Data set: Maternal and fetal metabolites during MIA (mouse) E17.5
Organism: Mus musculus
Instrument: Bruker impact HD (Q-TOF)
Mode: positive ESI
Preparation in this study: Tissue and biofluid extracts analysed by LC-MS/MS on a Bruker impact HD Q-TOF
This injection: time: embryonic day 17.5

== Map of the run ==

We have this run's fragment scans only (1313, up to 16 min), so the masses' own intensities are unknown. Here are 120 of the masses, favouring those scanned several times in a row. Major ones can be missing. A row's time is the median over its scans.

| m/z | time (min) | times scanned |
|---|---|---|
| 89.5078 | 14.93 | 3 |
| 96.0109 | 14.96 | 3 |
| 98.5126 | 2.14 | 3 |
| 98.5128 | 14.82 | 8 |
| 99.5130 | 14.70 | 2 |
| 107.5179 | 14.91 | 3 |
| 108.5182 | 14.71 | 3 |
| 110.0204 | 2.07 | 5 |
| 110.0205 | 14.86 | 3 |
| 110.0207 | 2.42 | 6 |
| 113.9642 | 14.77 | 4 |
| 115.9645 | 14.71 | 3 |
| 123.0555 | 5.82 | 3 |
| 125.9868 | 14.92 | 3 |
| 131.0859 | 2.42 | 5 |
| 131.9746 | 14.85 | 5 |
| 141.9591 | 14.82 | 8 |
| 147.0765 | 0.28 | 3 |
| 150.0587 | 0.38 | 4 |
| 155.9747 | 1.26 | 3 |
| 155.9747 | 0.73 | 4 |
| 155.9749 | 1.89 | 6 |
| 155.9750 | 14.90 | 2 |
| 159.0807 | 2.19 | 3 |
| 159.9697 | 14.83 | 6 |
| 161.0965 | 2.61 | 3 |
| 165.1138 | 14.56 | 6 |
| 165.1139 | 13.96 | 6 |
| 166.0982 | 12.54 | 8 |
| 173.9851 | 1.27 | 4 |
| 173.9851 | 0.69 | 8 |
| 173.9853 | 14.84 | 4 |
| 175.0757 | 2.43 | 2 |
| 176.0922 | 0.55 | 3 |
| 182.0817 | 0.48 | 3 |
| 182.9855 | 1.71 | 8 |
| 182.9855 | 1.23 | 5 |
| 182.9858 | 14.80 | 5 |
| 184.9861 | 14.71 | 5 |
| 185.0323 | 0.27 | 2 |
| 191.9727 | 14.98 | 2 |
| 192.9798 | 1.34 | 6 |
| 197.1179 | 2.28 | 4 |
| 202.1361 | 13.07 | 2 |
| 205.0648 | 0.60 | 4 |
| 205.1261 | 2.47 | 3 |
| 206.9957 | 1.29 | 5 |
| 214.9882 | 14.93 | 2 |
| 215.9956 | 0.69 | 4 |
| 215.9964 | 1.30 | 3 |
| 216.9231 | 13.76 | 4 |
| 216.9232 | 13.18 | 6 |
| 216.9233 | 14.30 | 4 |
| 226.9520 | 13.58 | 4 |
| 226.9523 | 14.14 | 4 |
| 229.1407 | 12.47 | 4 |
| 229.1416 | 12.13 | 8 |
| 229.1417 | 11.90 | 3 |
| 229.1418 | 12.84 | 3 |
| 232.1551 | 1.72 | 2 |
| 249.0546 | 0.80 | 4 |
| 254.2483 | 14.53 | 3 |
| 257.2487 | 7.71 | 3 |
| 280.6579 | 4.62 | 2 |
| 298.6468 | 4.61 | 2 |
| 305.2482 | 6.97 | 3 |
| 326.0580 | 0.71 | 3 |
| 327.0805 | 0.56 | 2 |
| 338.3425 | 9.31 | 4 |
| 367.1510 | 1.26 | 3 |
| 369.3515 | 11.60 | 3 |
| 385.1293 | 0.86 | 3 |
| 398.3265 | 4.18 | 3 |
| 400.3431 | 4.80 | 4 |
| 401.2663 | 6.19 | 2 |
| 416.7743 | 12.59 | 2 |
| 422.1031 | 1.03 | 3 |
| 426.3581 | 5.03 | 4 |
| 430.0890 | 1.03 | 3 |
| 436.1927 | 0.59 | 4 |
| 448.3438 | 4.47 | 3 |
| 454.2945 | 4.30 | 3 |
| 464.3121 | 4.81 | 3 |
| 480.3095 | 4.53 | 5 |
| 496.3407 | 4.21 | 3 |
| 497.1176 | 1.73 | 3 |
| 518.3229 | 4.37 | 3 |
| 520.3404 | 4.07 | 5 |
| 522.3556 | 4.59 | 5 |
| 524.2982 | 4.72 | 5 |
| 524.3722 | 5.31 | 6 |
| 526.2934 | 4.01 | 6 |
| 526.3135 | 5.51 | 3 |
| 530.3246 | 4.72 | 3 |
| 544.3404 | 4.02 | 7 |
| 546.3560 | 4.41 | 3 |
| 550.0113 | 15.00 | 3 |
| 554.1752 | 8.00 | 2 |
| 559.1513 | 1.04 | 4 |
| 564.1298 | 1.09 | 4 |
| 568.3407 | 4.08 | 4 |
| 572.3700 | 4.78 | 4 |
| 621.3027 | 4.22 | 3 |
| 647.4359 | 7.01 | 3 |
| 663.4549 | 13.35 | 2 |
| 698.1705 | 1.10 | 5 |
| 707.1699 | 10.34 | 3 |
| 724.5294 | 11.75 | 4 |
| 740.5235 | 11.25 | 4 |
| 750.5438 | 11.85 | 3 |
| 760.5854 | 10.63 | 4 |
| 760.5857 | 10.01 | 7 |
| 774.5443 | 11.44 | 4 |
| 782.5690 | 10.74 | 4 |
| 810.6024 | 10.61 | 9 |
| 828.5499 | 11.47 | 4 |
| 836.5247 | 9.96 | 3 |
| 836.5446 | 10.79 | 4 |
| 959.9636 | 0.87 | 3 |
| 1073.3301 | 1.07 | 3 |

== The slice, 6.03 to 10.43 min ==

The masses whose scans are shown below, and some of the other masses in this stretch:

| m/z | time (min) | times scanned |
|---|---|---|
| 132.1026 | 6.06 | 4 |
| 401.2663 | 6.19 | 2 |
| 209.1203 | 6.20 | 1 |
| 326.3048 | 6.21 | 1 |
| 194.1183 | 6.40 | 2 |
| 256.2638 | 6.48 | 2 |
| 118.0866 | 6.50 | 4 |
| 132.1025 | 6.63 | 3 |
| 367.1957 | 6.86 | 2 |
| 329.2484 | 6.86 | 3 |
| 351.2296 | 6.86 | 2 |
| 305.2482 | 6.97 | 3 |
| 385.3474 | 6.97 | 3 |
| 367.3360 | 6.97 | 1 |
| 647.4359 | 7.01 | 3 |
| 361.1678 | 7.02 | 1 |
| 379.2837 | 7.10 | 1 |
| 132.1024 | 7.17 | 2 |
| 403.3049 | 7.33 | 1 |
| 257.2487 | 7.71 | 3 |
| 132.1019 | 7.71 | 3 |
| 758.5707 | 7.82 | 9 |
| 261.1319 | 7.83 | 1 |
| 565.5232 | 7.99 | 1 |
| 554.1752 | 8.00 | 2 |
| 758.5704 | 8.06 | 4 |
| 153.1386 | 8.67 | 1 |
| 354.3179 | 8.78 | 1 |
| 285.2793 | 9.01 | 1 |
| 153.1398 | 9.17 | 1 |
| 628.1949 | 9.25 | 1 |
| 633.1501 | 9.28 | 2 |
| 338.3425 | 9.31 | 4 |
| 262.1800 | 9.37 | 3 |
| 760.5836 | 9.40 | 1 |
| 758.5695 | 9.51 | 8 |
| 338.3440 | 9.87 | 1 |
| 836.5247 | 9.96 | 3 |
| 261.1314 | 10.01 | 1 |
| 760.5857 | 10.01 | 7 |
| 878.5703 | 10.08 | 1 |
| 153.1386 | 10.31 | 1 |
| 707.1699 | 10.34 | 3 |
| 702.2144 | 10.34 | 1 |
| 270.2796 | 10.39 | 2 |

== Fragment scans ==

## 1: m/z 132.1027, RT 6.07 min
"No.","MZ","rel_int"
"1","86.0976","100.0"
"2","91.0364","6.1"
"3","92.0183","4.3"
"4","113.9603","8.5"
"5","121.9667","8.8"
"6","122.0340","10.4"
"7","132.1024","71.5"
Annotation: C6H14NO2+; most likely C6H13NO2 as [M+H]+. No structure assigned.
Peak assignments: m/z 132.1024 C6H14NO2+ precursor; m/z 86.0976 C5H12N+ (loss of CH2O2)
Possible structures for C6H13NO2 [M+H]+ (probability): Leucine, CC(C)CC(N)C(=O)O 0.30; Isoleucine, CCC(C)C(N)C(=O)O 0.07; other 0.63

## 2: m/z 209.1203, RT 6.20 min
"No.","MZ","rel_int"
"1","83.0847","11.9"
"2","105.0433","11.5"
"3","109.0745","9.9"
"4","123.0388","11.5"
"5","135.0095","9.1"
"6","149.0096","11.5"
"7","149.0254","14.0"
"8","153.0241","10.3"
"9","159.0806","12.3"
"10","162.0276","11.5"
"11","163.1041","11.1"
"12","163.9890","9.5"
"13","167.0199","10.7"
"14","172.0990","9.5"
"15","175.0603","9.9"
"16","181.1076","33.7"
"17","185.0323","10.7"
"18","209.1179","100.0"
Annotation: No formula scored well. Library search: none.

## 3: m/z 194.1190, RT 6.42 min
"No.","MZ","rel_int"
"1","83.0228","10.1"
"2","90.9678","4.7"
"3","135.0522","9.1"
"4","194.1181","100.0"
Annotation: Best ion formula, uncertain: C11H16NO2+. A better scan would help confirm this.

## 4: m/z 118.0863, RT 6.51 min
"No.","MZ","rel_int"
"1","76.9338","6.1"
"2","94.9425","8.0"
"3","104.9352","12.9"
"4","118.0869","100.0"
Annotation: Best ion formula, uncertain: C5H12NO2+.

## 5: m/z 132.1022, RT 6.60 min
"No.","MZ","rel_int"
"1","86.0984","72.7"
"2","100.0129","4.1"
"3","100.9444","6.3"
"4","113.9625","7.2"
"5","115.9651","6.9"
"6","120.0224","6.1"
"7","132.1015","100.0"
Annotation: Best ion formula, uncertain: C6H14NO2+. A better scan would help confirm this.

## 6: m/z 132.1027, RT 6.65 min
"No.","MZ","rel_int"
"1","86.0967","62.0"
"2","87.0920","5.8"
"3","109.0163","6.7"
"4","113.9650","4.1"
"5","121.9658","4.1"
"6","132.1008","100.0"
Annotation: C6H14NO2+; most likely C6H13NO2 as [M+H]+. No structure assigned.
Peak assignments: m/z 132.1008 C6H14NO2+ precursor; m/z 86.0967 C5H12N+ (loss of CH2O2)
Possible structures for C6H13NO2 [M+H]+ (probability): Leucine, CC(C)CC(N)C(=O)O 0.14; other 0.86

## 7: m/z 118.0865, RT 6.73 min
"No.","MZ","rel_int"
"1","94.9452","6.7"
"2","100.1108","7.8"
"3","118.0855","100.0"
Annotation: Best ion formula, uncertain: C5H12NO2+.

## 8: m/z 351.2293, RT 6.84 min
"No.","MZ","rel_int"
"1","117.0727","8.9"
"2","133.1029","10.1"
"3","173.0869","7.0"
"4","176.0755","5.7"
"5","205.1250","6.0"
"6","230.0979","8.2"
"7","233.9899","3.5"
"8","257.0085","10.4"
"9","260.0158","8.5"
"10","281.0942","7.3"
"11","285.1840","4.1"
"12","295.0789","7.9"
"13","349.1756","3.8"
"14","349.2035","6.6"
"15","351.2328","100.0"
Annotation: The ion is C22H32NaO2+. Another ion of the same compound would help confirm this.

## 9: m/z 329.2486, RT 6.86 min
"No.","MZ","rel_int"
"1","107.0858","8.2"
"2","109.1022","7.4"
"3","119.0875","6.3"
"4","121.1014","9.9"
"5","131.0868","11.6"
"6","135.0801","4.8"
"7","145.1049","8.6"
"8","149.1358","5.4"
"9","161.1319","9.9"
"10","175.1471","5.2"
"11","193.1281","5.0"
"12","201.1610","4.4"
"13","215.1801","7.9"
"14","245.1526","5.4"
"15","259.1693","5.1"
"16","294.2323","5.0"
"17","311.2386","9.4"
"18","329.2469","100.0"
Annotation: Probably FA 22:6, C22H32O2, as [M+H]+.
Peak assignments: m/z 329.2469 C22H33O2+ precursor; m/z 311.2386 C22H31O+ (loss of H2O); m/z 259.1693 C17H23O2+ (loss of C5H10); m/z 245.1526 C16H21O2+ (loss of C6H12); m/z 215.1801 C16H23+; m/z 175.1471 C13H19+; m/z 161.1319 C12H17+; m/z 135.0801 C9H11O+; m/z 131.0868 C10H11+; m/z 121.1014 C9H13+; m/z 109.1022 C8H13+; m/z 107.0858 C8H11+

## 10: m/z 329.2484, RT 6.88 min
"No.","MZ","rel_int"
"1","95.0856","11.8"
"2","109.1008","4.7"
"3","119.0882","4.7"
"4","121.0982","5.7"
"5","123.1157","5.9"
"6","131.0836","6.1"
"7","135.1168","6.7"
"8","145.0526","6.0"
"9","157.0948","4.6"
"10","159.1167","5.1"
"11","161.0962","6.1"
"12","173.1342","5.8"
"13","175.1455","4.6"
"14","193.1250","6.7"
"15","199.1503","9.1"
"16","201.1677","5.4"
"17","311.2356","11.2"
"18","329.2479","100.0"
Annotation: The ion is C22H33O2+.

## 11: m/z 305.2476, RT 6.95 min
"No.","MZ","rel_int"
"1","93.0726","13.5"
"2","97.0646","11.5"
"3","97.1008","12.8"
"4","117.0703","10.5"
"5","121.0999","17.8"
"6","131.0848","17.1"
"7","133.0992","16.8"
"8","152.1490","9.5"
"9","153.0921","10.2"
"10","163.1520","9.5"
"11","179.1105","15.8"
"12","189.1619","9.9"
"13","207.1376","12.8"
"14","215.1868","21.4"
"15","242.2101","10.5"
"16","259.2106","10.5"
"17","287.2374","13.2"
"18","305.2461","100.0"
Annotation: The ion is C20H33O2+.

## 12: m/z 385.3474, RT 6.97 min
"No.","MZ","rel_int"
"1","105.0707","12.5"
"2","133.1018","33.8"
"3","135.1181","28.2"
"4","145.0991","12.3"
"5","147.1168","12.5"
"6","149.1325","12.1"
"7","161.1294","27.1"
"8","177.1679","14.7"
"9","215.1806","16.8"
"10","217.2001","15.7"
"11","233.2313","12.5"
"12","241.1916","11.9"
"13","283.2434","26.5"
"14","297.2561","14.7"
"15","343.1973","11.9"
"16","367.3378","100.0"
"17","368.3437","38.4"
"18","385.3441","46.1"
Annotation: The ion is C27H45O+.
Peak assignments: m/z 385.3441 C27H45O+ precursor; m/z 367.3378 C27H43+ (loss of H2O); m/z 297.2561 C22H33+ (loss of C5H12O); m/z 283.2434 C21H31+; m/z 215.1806 C16H23+; m/z 149.1325 C11H17+; m/z 147.1168 C11H15+; m/z 135.1181 C10H15+; m/z 133.1018 C10H13+; m/z 105.0707 C8H9+

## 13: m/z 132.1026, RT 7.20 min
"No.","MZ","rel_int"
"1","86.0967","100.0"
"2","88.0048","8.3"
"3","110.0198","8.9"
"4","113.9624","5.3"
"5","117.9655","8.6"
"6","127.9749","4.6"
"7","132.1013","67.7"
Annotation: C6H14NO2+; most likely C6H13NO2 as [M+H]+. No structure assigned.
Peak assignments: m/z 132.1013 C6H14NO2+ precursor; m/z 86.0967 C5H12N+ (loss of CH2O2)
Possible structures for C6H13NO2 [M+H]+ (probability): Isoleucine, CCC(C)C(N)C(=O)O 0.23; Leucine, CC(C)CC(N)C(=O)O 0.06; other 0.71

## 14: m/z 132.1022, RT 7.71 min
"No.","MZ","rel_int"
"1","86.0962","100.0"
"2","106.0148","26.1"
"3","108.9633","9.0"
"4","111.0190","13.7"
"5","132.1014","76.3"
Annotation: C6H14NO2+; most likely C6H13NO2 as [M+H]+. No structure assigned.
Peak assignments: m/z 132.1014 C6H14NO2+ precursor; m/z 86.0962 C5H12N+ (loss of CH2O2)

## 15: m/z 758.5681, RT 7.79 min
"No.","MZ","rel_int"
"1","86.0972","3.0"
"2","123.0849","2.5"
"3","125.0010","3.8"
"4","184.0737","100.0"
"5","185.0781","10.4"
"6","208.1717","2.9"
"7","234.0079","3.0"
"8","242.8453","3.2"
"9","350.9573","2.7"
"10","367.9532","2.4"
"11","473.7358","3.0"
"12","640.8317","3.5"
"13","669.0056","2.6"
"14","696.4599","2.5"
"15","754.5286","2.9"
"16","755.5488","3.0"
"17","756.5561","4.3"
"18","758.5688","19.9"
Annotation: Level 3: PC 34:2 | C42H80NO8P | [M+H]+.
Peak assignments: m/z 758.5688 C42H81NO8P+ precursor; m/z 184.0737 C5H15NO4P+

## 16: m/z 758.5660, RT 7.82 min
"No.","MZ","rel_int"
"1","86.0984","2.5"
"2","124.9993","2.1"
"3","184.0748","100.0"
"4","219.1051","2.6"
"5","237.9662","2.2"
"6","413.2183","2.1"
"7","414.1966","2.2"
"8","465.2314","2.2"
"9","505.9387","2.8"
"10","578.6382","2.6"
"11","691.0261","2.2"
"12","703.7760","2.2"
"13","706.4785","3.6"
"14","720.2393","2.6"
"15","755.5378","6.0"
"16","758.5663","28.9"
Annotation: Lipid: PC 34:2 (C42H80NO8P, [M+H]+).

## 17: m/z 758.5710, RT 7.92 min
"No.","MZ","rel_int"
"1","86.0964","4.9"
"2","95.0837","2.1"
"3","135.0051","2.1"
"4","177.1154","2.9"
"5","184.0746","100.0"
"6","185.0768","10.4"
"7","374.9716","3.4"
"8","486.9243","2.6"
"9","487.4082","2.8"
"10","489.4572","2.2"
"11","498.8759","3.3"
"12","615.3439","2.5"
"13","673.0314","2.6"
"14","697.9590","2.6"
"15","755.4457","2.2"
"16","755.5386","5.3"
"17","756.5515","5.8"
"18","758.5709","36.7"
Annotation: Level 3: PC 34:2 | C42H80NO8P | [M+H]+.
Peak assignments: m/z 758.5709 C42H81NO8P+ precursor; m/z 86.0964 C5H12N+

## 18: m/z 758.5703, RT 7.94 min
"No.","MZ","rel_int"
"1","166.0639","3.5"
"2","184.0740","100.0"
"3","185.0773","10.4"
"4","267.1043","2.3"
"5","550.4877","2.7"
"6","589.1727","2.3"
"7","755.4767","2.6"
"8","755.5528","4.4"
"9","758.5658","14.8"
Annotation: phosphatidylcholine; PC 34:2; C42H80NO8P; [M+H]+.
Peak assignments: m/z 758.5658 C42H81NO8P+ precursor; m/z 184.0740 C5H15NO4P+

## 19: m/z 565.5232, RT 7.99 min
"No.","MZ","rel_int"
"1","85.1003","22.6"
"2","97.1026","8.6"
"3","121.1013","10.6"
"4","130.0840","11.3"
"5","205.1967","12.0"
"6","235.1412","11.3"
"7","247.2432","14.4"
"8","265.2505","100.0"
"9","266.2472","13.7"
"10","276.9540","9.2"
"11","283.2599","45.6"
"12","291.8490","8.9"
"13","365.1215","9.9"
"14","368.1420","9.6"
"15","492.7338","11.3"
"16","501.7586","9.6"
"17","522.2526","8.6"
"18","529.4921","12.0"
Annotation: Best ion formula, uncertain: C36H69O4+. A better scan would help confirm this.
Peak assignments: m/z 265.2505 C18H33O+; m/z 247.2432 C18H31+; m/z 205.1967 C15H25+; m/z 121.1013 C9H13+; m/z 85.1003 C6H13+

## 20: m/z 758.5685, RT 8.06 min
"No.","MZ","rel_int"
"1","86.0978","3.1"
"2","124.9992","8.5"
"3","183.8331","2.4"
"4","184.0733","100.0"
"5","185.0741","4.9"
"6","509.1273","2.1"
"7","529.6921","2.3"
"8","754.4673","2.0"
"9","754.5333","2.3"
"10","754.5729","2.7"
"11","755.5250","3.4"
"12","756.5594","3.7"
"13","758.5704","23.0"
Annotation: [M+H]+ of PC 34:2, C42H80NO8P (rule-based lipid annotation).
Peak assignments: m/z 758.5704 C42H81NO8P+ precursor; m/z 184.0733 C5H15NO4P+; m/z 124.9992 C2H6O4P+

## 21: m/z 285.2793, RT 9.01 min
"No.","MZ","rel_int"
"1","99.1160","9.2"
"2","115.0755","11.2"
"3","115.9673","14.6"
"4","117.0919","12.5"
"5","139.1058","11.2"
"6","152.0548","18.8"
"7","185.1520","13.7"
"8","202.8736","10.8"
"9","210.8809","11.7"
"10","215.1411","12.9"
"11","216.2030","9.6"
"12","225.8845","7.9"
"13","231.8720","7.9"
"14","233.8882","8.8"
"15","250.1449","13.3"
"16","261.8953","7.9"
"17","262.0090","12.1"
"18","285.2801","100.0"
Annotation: The ion is C18H37O2+. A better scan would help confirm this.

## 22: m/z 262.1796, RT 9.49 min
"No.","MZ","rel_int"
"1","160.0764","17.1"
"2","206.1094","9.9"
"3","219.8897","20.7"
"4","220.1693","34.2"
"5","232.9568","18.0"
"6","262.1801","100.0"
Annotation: Best ion formula, uncertain: C16H24NO2+.
Peak assignments: m/z 262.1801 C16H24NO2+ precursor; m/z 220.1693 C14H22NO+ (loss of C2H2O); m/z 160.0764 C10H10NO+

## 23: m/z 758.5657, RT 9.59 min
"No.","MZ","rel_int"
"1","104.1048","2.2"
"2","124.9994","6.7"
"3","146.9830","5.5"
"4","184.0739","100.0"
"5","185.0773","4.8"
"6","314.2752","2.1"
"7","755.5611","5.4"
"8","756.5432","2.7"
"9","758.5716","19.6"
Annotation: Probably PC 34:2, C42H80NO8P, as [M+H]+.
Peak assignments: m/z 758.5716 C42H81NO8P+ precursor; m/z 184.0739 C5H15NO4P+; m/z 146.9830 C4H4O4P+; m/z 124.9994 C2H6O4P+

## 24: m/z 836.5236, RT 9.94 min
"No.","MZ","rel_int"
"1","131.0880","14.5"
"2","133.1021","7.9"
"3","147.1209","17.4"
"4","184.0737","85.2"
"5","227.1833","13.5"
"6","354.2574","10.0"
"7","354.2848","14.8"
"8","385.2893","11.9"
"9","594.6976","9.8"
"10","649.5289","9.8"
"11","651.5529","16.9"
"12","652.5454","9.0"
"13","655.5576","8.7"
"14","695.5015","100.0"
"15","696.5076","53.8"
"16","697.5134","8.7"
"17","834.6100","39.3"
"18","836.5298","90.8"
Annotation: Best ion formula, uncertain: C49H75NO8P+.

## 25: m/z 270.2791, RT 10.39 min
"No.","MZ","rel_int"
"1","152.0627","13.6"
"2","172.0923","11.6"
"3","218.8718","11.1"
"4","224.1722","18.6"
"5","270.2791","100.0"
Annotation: Best ion formula, uncertain: C17H36NO+.

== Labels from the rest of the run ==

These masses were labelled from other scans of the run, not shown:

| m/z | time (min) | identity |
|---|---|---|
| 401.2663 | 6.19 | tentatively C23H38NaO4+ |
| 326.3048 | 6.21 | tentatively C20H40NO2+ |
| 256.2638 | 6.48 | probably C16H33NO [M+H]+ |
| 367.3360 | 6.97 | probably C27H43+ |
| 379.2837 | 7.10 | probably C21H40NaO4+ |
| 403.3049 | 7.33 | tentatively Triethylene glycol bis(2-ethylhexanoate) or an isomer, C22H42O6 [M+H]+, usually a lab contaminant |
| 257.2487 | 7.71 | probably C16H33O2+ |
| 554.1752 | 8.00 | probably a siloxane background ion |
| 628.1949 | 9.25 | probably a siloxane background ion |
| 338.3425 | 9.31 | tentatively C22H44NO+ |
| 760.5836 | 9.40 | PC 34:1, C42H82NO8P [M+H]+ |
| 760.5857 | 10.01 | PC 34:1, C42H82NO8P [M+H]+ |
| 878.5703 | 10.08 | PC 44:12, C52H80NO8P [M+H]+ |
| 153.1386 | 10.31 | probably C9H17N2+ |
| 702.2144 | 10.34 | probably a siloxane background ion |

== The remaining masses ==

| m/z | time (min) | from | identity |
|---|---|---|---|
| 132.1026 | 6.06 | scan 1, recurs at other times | probably C6H13NO2 [M+H]+ (perhaps background, or a peak's tail) |
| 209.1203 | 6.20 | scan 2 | unknown |
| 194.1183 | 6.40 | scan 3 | tentatively C11H16NO2+ |
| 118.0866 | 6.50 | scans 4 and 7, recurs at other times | tentatively C5H12NO2+ (perhaps background, or a peak's tail) |
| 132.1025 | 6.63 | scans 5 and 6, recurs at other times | probably C6H13NO2 [M+H]+ (perhaps background, or a peak's tail) |
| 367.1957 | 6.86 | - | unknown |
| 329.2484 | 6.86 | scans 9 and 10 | likely FA 22:6, C22H32O2 [M+H]+ |
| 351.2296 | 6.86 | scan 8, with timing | probably [M+Na]+ of the molecule that gives 329.2484 (likely FA 22:6) |
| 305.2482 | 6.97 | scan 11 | probably C20H33O2+ |
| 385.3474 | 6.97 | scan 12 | C27H45O+ |
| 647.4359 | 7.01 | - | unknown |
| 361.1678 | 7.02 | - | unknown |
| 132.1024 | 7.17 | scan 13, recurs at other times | probably C6H13NO2 [M+H]+ (perhaps background, or a peak's tail) |
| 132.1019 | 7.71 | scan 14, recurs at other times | probably C6H13NO2 [M+H]+ (perhaps background, or a peak's tail) |
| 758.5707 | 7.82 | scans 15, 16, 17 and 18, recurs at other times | PC 34:2, C42H80NO8P [M+H]+ (perhaps background, or a peak's tail) |
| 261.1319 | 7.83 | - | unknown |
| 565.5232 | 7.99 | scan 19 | tentatively C36H69O4+ |
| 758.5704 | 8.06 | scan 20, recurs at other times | PC 34:2, C42H80NO8P [M+H]+ (perhaps background, or a peak's tail) |
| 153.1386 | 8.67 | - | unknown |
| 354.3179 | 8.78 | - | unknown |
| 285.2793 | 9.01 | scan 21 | probably C18H37O2+ |
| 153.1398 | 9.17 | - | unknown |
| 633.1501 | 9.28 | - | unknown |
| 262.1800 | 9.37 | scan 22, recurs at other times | tentatively C16H24NO2+ (perhaps background, or a peak's tail) |
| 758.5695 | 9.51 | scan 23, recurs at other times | likely PC 34:2, C42H80NO8P [M+H]+ (perhaps background, or a peak's tail) |
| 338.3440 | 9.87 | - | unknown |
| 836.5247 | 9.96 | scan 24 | tentatively C49H75NO8P+ |
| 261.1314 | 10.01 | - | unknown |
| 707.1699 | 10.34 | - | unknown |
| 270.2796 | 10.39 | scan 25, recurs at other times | tentatively C17H36NO+ (perhaps background, or a peak's tail) |

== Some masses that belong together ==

- At 6.86 min, 2 masses probably come from one molecule, likely FA 22:6 (C22H32O2): 329.2484 [M+H]+ and 351.2296 [M+Na]+.